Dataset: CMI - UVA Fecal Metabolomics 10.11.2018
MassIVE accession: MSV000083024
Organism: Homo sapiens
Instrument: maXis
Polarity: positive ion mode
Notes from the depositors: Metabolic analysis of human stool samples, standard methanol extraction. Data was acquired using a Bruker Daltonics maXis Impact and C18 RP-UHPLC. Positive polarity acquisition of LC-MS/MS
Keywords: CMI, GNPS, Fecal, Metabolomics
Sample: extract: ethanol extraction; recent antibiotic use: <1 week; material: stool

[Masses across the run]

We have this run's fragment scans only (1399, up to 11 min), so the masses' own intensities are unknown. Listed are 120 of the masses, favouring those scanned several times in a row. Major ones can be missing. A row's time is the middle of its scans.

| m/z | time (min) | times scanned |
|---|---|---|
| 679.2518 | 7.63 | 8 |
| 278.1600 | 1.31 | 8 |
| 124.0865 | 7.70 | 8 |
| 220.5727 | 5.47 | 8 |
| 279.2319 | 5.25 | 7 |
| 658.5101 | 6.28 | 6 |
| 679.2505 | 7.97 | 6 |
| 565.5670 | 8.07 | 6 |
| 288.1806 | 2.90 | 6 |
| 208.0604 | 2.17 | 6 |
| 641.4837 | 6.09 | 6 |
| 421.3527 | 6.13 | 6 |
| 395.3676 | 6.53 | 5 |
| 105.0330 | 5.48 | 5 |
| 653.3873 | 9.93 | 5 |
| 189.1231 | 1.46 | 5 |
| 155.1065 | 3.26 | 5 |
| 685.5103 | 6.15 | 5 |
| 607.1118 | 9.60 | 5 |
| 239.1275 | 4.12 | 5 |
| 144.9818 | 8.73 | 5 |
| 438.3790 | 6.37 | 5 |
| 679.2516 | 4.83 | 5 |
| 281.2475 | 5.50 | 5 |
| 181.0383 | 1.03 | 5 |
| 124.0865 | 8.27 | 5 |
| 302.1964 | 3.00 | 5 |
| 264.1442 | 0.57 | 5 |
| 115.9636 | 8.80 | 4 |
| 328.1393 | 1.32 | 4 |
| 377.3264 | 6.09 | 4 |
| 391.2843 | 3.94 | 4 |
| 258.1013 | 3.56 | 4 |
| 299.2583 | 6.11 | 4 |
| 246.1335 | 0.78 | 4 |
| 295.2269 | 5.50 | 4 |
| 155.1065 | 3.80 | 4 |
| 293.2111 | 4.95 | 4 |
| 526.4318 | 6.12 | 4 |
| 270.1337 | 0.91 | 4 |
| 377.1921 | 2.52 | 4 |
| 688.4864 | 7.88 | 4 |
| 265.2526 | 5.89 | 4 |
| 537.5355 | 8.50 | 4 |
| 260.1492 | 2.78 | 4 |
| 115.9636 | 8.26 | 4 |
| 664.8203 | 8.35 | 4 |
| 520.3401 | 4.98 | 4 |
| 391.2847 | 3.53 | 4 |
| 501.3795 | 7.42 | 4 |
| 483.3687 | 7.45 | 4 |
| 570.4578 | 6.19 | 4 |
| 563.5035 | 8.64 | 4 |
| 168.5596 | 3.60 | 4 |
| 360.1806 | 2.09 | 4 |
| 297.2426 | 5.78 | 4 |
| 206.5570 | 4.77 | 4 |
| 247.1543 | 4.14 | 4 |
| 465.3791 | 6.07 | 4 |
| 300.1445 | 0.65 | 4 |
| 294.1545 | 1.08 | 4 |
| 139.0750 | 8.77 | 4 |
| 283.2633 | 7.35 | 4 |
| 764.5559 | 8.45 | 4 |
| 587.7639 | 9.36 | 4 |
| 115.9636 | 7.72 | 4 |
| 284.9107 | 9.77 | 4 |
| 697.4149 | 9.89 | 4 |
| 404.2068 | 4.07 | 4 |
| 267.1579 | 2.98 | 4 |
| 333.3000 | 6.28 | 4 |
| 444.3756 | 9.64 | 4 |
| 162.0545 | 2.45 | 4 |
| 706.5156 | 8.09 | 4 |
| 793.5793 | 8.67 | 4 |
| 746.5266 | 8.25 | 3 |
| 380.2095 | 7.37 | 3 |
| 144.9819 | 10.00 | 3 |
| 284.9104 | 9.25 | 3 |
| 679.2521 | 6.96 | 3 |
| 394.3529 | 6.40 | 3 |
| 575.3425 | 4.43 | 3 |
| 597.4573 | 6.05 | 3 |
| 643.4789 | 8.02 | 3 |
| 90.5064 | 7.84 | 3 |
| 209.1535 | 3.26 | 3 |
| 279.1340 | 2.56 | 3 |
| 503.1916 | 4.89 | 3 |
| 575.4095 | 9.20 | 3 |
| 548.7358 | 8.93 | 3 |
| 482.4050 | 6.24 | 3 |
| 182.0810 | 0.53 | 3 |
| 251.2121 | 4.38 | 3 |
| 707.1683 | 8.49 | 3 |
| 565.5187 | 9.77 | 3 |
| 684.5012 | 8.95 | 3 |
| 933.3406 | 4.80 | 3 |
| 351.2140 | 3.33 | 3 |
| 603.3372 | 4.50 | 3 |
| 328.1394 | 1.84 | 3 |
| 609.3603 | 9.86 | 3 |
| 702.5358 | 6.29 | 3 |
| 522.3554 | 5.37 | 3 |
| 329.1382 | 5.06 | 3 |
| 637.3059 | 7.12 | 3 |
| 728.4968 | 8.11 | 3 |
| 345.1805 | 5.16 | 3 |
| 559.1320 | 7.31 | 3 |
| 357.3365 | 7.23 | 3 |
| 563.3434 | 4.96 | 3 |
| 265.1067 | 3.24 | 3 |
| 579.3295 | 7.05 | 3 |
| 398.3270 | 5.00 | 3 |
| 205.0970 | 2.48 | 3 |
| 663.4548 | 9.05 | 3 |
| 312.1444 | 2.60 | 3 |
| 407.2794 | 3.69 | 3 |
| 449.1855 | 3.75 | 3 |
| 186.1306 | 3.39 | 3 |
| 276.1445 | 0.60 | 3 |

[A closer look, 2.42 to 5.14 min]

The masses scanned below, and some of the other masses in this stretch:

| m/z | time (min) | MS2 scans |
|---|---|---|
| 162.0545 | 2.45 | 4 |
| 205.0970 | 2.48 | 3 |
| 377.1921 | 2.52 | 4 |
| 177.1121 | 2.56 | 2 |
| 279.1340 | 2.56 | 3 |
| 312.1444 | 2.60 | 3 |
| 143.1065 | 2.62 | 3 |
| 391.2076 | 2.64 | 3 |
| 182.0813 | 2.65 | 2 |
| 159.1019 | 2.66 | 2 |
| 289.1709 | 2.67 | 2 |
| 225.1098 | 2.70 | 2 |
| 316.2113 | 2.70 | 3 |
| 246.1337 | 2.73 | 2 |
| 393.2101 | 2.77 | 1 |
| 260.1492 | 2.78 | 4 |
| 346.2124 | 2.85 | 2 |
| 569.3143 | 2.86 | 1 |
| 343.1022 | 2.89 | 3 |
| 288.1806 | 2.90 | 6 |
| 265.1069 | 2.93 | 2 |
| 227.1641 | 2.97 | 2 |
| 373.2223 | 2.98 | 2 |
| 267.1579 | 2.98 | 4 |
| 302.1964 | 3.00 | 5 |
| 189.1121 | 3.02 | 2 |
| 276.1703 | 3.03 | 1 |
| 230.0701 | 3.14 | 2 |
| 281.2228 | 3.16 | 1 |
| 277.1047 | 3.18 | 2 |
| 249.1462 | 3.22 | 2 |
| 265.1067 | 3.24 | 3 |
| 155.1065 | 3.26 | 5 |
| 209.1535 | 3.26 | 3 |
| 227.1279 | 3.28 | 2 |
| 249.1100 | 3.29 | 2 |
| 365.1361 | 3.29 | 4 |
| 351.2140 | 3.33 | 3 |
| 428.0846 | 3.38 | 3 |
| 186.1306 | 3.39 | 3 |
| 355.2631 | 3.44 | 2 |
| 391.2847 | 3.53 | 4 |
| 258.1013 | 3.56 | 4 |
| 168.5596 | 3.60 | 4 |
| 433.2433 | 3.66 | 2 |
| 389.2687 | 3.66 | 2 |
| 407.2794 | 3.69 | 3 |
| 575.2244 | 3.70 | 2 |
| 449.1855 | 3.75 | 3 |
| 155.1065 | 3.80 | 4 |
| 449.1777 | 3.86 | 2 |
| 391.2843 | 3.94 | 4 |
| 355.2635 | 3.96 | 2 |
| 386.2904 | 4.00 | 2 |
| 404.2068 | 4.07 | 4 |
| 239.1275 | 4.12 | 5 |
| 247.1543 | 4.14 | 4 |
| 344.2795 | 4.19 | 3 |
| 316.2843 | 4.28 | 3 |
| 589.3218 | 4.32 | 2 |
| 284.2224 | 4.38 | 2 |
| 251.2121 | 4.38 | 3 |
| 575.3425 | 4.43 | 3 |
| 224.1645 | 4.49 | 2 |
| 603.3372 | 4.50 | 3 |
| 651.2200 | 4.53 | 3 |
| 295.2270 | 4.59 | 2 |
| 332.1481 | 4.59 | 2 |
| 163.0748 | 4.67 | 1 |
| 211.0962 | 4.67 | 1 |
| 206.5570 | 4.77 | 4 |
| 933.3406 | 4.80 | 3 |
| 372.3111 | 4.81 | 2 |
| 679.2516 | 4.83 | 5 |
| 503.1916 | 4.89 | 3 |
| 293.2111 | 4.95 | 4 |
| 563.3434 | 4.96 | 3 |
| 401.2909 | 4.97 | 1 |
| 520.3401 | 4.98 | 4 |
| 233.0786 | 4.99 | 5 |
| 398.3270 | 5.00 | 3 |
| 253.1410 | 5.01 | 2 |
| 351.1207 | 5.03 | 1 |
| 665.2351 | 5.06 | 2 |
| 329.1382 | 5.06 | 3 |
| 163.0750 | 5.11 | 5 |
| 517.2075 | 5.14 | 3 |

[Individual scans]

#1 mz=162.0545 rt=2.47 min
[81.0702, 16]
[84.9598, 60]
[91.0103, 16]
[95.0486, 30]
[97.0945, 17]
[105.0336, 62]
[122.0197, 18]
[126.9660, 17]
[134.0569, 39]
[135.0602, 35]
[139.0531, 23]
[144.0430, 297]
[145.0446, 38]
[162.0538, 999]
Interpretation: Tentative composition C9H8NO2+. This scan alone may not settle the call.

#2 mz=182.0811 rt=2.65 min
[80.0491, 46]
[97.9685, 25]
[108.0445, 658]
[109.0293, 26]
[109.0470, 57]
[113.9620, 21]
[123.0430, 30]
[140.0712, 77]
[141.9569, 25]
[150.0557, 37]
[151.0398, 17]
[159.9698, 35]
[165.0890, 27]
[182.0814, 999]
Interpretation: Likely formula C9H11NO3 ([M+H]+, ion C9H12NO3+). This scan alone may not settle the call.

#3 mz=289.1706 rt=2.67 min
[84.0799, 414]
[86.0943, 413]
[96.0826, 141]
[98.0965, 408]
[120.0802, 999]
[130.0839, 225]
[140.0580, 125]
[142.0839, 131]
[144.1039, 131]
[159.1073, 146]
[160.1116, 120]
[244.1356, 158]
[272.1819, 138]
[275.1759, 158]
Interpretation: Fragments with one fitting formula: 98.0965 C6H12N+.

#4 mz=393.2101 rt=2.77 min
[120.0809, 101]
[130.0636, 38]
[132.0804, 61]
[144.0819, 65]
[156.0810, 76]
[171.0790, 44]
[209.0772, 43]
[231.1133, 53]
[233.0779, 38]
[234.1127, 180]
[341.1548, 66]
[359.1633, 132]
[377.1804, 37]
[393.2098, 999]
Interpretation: Fragments with one fitting formula: 132.0804 C9H10N+, 120.0809 C8H10N+.

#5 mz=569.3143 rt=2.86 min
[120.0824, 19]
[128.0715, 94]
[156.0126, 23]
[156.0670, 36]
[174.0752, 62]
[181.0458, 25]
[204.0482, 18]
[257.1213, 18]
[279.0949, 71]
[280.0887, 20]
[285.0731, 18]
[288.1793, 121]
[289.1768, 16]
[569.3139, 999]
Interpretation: Unknown.

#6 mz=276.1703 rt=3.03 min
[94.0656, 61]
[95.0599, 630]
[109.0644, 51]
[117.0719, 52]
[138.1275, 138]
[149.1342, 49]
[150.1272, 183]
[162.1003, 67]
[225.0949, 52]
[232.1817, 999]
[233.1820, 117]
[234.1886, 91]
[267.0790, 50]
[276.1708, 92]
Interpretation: Tentative composition C15H22N3O2+. This scan alone may not settle the call.

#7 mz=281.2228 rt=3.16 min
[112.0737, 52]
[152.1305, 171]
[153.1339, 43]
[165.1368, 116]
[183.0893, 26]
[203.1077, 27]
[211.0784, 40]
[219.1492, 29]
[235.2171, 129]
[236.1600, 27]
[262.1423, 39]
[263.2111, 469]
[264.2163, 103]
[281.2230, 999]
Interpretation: Tentative composition C16H29N2O2+. This scan alone may not settle the call.

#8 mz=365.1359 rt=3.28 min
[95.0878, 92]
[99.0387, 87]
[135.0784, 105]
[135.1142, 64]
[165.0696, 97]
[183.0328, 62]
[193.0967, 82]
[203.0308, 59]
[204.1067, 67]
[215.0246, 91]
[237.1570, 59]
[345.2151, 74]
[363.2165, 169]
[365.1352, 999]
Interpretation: Assigned product ions: 165.0696 C13H9+, 135.0784 C7H12NaO+. Tentative composition C20H22NaO5+.

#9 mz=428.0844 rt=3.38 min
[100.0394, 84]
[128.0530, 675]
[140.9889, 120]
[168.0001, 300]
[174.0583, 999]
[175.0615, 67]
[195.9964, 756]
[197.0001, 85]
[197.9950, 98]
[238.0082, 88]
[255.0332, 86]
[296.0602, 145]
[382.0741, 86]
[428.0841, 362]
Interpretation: Fragments: 174.0583 C7H12NO2S+, 128.0530 C6H10NS+. Likely Cc1onc(-c2c(F)cccc2Cl)c1C(=O)NCC1NC(C(=O)O)C(C)(C)S1 (C18H19ClFN3O4S, [M+H]+). Class: Carboxylic acids and derivatives.
Candidates for C18H19ClFN3O4S [M+H]+, with the chance of each: Cc1onc(-c2c(F)cccc2Cl)c1C(=O)NCC1NC(C(=O)O)C(C)(C)S1 (74%); other (26%)

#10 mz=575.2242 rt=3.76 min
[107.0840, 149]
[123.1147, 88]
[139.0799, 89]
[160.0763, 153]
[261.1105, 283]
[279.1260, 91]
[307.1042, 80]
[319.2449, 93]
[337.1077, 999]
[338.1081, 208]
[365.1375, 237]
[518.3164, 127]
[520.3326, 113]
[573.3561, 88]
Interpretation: Tentative composition C31H36NaO9+. This scan alone may not settle the call.

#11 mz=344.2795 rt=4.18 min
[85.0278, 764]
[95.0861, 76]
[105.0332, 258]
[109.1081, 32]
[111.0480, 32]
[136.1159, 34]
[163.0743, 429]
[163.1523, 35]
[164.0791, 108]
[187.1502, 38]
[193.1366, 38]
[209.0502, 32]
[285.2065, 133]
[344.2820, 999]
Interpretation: Neutral losses: C3H9N to 285.2065. Fragments with one fitting formula: 85.0278 C4H5O2+.

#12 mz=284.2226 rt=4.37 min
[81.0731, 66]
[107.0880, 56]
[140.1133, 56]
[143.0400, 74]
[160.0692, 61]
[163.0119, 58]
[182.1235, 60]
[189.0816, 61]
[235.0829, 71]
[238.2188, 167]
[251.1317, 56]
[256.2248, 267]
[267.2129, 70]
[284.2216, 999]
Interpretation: The ion is C16H30NO3+. This scan alone may not settle the call.

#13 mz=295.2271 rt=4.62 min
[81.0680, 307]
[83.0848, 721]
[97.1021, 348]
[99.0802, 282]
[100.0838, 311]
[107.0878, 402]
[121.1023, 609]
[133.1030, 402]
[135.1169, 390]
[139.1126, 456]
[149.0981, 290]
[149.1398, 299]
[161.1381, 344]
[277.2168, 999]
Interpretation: Fragment formulas: 135.1169 C10H15+, 99.0802 C6H11O+, 83.0848 C6H11+. The ion is C18H31O3+. Some main peaks are unassigned, so the spectrum may be mixed.

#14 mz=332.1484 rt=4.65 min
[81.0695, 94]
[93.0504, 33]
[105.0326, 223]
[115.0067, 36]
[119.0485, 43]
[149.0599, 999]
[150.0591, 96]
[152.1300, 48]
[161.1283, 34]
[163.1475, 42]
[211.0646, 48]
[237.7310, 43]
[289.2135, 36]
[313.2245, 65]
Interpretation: The ion is C18H22NO5+. This scan alone may not settle the call.

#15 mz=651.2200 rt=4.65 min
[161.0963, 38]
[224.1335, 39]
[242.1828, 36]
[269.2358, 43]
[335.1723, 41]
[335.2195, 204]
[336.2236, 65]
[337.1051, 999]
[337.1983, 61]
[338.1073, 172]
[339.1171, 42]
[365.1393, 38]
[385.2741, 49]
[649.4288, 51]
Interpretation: The ion is C36H36NaO10+.

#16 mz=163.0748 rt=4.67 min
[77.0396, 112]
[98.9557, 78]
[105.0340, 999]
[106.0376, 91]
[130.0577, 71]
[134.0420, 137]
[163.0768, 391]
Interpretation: Tentative composition C10H11O2+. This scan alone may not settle the call.
Candidates for C10H10O2 [M+H]+, with the chance of each: Benzoylacetone, CC(=O)CC(=O)c1ccccc1 (39%); Allyl benzoate, C=CCOC(=O)c1ccccc1 (8%); other (53%)

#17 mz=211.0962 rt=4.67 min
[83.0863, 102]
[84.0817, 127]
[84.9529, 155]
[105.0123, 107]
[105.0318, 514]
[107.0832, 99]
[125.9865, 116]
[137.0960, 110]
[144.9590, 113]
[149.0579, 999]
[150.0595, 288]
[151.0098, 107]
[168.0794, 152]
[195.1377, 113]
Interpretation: Neutral losses: C2H2O3 to 137.0960. Fragments with one fitting formula: 137.0960 C9H13O+.

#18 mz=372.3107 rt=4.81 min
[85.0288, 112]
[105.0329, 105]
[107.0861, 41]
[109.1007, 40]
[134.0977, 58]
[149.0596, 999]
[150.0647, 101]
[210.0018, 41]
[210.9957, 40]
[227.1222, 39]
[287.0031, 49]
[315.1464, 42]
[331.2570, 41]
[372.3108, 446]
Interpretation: Fragment formulas: 149.0596 C9H9O2+, 107.0861 C8H11+, 105.0329 C7H5O+, 85.0288 C4H5O2+. Tentative composition C21H42NO4+.

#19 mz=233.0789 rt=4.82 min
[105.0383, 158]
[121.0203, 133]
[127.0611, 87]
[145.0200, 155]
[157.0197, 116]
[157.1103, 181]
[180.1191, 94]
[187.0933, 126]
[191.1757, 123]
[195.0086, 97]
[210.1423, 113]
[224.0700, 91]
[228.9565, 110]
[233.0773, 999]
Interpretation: Tentative composition C11H14NaO4+. This scan alone may not settle the call.

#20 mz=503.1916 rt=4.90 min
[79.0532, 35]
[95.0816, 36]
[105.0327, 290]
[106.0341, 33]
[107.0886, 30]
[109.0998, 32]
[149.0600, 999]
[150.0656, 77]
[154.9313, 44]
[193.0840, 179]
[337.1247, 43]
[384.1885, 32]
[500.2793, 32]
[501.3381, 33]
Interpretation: Likely formula C26H30O10 ([M+H]+, ion C26H31O10+). This scan alone may not settle the call.
Candidates for C26H30O10 [M+H]+, with the chance of each: O=C(CCC(=O)OCCOCCOC(=O)c1ccccc1)OCCOCCOC(=O)c1ccccc1 (in silico) (12%); other (88%)

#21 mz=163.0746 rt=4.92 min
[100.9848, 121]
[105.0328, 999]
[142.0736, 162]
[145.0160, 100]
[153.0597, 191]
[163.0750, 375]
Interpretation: Likely formula C10H10O2 ([M+H]+, ion C10H11O2+). This scan alone may not settle the call.
Candidates for C10H10O2 [M+H]+, with the chance of each: Benzoylacetone, CC(=O)CC(=O)c1ccccc1 (29%); Allyl benzoate, C=CCOC(=O)c1ccccc1 (12%); 6-(furan-2-yl)hex-5-yn-2-one, CC(=O)CCC#Cc1ccco1 (10%); other (49%)

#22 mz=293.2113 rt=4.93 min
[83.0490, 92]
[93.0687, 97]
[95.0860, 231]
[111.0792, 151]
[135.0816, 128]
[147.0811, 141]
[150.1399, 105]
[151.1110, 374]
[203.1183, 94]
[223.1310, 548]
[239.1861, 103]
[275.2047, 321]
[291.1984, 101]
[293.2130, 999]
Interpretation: Fragments with one fitting formula: 151.1110 C10H15O+, 83.0490 C5H7O+.

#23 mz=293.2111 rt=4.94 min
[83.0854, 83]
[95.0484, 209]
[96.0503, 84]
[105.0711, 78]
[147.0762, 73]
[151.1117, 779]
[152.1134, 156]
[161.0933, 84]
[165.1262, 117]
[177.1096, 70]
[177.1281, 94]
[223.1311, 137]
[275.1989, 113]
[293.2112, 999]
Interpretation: Assigned ions: 151.1117 C10H15O+, 95.0484 C6H7O+. Likely formula C18H28O3 ([M+H]+, ion C18H29O3+).
Candidates for C18H28O3 [M+H]+, with the chance of each: Mueggelone, CCC=CCC1OC1C=CC1CCCCCCCC(=O)O1 (9%); other (91%)

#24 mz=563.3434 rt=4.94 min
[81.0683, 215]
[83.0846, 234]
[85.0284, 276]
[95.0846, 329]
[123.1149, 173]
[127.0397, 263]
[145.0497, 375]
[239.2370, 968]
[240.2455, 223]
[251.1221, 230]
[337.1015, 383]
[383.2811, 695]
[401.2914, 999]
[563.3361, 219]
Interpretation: Neutral losses: C12H20O10 to 239.2370. Fragments with one fitting formula: 85.0284 C4H5O2+.

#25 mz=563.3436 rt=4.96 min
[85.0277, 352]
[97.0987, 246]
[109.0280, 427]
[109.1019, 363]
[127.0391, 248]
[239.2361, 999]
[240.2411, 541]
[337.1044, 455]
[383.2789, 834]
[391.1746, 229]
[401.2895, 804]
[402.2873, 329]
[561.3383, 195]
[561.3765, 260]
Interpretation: Neutral losses: C6H10O5 to 401.2895, C6H12O6 to 383.2789. Fragments with one fitting formula: 127.0391 C6H7O3+, 109.0280 C6H5O2+, 85.0277 C4H5O2+.

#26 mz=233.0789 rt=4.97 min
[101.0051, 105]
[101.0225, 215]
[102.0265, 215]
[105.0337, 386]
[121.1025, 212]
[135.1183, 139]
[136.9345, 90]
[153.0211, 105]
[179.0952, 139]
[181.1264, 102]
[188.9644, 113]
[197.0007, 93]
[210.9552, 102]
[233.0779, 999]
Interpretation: Tentative composition C11H14NaO4+. This scan alone may not settle the call.

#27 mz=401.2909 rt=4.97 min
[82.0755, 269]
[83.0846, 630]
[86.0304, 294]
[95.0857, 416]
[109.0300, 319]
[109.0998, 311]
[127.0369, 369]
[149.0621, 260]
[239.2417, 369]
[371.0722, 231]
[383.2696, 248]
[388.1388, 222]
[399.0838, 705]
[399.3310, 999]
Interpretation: Fragments with one fitting formula: 95.0857 C7H11+.

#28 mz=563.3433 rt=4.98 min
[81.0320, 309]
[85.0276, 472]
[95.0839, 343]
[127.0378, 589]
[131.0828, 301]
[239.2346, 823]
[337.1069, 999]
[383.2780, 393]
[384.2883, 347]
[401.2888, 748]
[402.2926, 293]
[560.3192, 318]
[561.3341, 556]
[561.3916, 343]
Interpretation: Neutral losses: C6H10O5 to 401.2888.

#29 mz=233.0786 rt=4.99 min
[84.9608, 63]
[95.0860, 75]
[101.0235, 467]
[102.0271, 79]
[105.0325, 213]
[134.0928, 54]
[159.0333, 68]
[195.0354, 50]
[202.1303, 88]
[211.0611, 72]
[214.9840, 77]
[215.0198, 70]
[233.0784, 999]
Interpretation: Tentative composition C11H14NaO4+. This scan alone may not settle the call.

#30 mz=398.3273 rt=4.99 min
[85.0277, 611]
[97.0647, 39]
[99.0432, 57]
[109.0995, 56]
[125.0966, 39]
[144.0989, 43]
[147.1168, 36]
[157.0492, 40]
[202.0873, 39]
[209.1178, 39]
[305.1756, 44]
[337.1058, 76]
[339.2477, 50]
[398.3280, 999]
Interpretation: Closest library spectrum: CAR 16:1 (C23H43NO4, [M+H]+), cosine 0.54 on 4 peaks; too weak to name it. Candidate ion formulas, none certain: C23H44NO4+, score 0.20. Fragments with one fitting formula: 157.0492 C7H9O4+, 147.1168 C11H15+, 97.0647 C6H9O+, 85.0277 C4H5O2+.

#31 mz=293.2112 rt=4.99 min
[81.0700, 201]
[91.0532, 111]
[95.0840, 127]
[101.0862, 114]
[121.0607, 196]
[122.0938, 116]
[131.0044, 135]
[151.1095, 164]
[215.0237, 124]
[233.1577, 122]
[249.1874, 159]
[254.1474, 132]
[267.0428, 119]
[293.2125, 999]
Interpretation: Fragments with one fitting formula: 81.0700 C6H9+.

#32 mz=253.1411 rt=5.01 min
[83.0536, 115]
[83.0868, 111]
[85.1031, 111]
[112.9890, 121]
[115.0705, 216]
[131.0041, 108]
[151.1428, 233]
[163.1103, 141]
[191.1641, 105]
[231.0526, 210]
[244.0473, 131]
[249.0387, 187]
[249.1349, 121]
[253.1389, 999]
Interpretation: Tentative composition C12H22NaO4+. This scan alone may not settle the call. Some main peaks are unassigned, so the spectrum may be mixed.

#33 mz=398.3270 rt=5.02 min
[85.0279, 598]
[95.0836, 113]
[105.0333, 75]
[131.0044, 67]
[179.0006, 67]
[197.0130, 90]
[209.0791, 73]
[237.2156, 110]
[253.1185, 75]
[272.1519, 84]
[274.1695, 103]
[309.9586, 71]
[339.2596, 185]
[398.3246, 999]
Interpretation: The ion is C23H44NO4+. This scan alone may not settle the call.

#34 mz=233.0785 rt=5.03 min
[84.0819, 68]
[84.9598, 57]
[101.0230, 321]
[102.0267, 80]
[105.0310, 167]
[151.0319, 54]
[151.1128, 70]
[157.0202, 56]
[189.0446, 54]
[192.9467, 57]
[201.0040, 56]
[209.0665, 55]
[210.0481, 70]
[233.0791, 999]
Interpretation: Fragments with one fitting formula: 101.0230 C4H5O3+.

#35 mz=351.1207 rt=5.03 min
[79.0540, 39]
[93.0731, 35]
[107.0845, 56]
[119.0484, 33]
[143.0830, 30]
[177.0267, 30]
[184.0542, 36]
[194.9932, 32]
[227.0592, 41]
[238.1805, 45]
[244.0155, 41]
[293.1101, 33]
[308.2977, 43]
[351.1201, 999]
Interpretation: The ion is C19H20NaO5+. Another ion of the same compound would help confirm this.

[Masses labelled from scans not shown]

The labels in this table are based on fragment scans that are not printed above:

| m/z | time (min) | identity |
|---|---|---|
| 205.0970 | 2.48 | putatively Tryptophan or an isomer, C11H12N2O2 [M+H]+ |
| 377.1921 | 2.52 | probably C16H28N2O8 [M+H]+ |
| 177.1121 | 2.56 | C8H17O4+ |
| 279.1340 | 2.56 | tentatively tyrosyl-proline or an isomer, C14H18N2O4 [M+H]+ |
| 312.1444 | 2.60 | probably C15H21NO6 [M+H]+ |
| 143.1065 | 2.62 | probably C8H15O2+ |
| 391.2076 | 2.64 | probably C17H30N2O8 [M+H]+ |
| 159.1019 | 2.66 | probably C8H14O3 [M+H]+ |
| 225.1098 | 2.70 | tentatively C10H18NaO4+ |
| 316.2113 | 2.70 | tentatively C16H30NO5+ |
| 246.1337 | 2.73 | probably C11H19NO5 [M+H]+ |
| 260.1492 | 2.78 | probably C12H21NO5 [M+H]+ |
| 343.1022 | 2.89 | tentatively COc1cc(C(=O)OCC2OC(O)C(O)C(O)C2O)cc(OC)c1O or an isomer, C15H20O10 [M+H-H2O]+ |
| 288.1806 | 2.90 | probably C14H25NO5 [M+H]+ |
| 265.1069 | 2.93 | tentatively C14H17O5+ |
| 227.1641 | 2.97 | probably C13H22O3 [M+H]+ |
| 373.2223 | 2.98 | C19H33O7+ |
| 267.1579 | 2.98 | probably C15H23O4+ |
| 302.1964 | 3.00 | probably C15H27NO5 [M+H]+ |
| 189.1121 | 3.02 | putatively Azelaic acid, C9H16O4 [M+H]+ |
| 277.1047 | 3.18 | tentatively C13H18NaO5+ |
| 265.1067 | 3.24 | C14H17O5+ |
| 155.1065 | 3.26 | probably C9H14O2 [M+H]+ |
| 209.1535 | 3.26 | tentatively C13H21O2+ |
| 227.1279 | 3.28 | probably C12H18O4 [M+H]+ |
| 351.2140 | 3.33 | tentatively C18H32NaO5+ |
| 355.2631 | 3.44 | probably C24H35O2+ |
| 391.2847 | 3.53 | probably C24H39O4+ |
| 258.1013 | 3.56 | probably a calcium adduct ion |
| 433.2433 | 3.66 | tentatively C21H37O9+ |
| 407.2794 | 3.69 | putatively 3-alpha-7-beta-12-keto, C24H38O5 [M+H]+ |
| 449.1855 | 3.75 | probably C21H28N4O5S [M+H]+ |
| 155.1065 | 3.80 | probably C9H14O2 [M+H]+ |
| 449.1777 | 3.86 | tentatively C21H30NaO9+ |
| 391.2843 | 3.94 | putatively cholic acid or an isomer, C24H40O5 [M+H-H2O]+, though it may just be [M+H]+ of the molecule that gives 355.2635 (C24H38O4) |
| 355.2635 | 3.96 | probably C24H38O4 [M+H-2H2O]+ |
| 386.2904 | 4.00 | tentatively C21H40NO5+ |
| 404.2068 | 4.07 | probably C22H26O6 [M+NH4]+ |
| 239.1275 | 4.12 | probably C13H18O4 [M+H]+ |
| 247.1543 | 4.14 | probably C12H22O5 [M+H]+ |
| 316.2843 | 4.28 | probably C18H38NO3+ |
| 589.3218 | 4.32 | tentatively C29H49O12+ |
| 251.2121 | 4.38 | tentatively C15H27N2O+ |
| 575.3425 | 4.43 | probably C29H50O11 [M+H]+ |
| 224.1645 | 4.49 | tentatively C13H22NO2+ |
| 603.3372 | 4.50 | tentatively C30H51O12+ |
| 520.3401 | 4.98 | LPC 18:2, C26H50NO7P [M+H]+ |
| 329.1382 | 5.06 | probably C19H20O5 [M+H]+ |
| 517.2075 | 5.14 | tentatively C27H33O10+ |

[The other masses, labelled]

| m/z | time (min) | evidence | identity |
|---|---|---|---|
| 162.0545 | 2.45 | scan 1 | tentatively C9H8NO2+ |
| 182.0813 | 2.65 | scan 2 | probably C9H11NO3 [M+H]+ |
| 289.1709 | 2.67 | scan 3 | unknown |
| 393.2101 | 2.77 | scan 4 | unknown |
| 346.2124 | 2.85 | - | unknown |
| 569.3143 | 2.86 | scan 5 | unknown |
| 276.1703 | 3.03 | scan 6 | tentatively C15H22N3O2+ |
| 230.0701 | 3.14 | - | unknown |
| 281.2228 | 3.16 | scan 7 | tentatively C16H29N2O2+ |
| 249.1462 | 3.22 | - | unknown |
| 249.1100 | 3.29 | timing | probably [M+Na]+ of the molecule that gives 227.1279 (C12H18O4) |
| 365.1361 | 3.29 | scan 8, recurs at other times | tentatively C20H22NaO5+ (perhaps background, or a peak's tail) |
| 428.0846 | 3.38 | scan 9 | likely Cc1onc(-c2c(F)cccc2Cl)c1C(=O)NCC1NC(C(=O)O)C(C)(C)S1, C18H19ClFN3O4S [M+H]+ |
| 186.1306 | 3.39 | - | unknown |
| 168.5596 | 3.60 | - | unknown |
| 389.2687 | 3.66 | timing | probably [M+H-H2O]+ of the molecule that gives 407.2794 (putatively 3-alpha-7-beta-12-keto) |
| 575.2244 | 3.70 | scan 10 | tentatively C31H36NaO9+ |
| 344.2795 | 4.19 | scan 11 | unknown |
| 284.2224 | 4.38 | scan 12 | probably C16H30NO3+ |
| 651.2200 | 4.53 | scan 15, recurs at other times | probably C36H36NaO10+ (perhaps background, or a peak's tail) |
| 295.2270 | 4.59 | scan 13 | probably C18H31O3+ (the spectrum may be mixed) |
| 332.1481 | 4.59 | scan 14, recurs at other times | probably C18H22NO5+ (perhaps background, or a peak's tail) |
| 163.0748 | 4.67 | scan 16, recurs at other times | tentatively C10H11O2+ (perhaps background, or a peak's tail) |
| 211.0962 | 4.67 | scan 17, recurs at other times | unknown (perhaps background, or a peak's tail) |
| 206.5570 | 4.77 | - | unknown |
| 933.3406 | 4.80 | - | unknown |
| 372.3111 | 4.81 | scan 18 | tentatively C21H42NO4+ |
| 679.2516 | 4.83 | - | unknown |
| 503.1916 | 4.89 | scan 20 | probably C26H30O10 [M+H]+ |
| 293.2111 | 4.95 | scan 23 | probably C18H28O3 [M+H]+ |
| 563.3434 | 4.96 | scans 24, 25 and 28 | unknown |
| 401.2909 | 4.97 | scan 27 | unknown |
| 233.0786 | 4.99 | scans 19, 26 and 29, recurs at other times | tentatively C11H14NaO4+ (perhaps background, or a peak's tail) |
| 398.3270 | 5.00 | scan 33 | probably C23H44NO4+ |
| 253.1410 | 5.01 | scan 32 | tentatively C12H22NaO4+ (the spectrum may be mixed) |
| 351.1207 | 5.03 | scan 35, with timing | probably [M+Na]+ of the molecule that gives 329.1382 (C19H20O5) |
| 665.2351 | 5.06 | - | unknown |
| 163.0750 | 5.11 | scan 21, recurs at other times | probably C10H10O2 [M+H]+ (perhaps background, or a peak's tail) |

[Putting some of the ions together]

- At 3.28 min, 2 masses probably come from one molecule, C12H18O4: 227.1279 [M+H]+ and 249.1100 [M+Na]+.
- At 3.69 min, 2 masses probably come from one molecule, putatively 3-alpha-7-beta-12-keto (C24H38O5): 407.2794 [M+H]+ and 389.2687 [M+H-H2O]+.
- At 5.06 min, 2 masses probably come from one molecule, C19H20O5: 329.1382 [M+H]+ and 351.1207 [M+Na]+.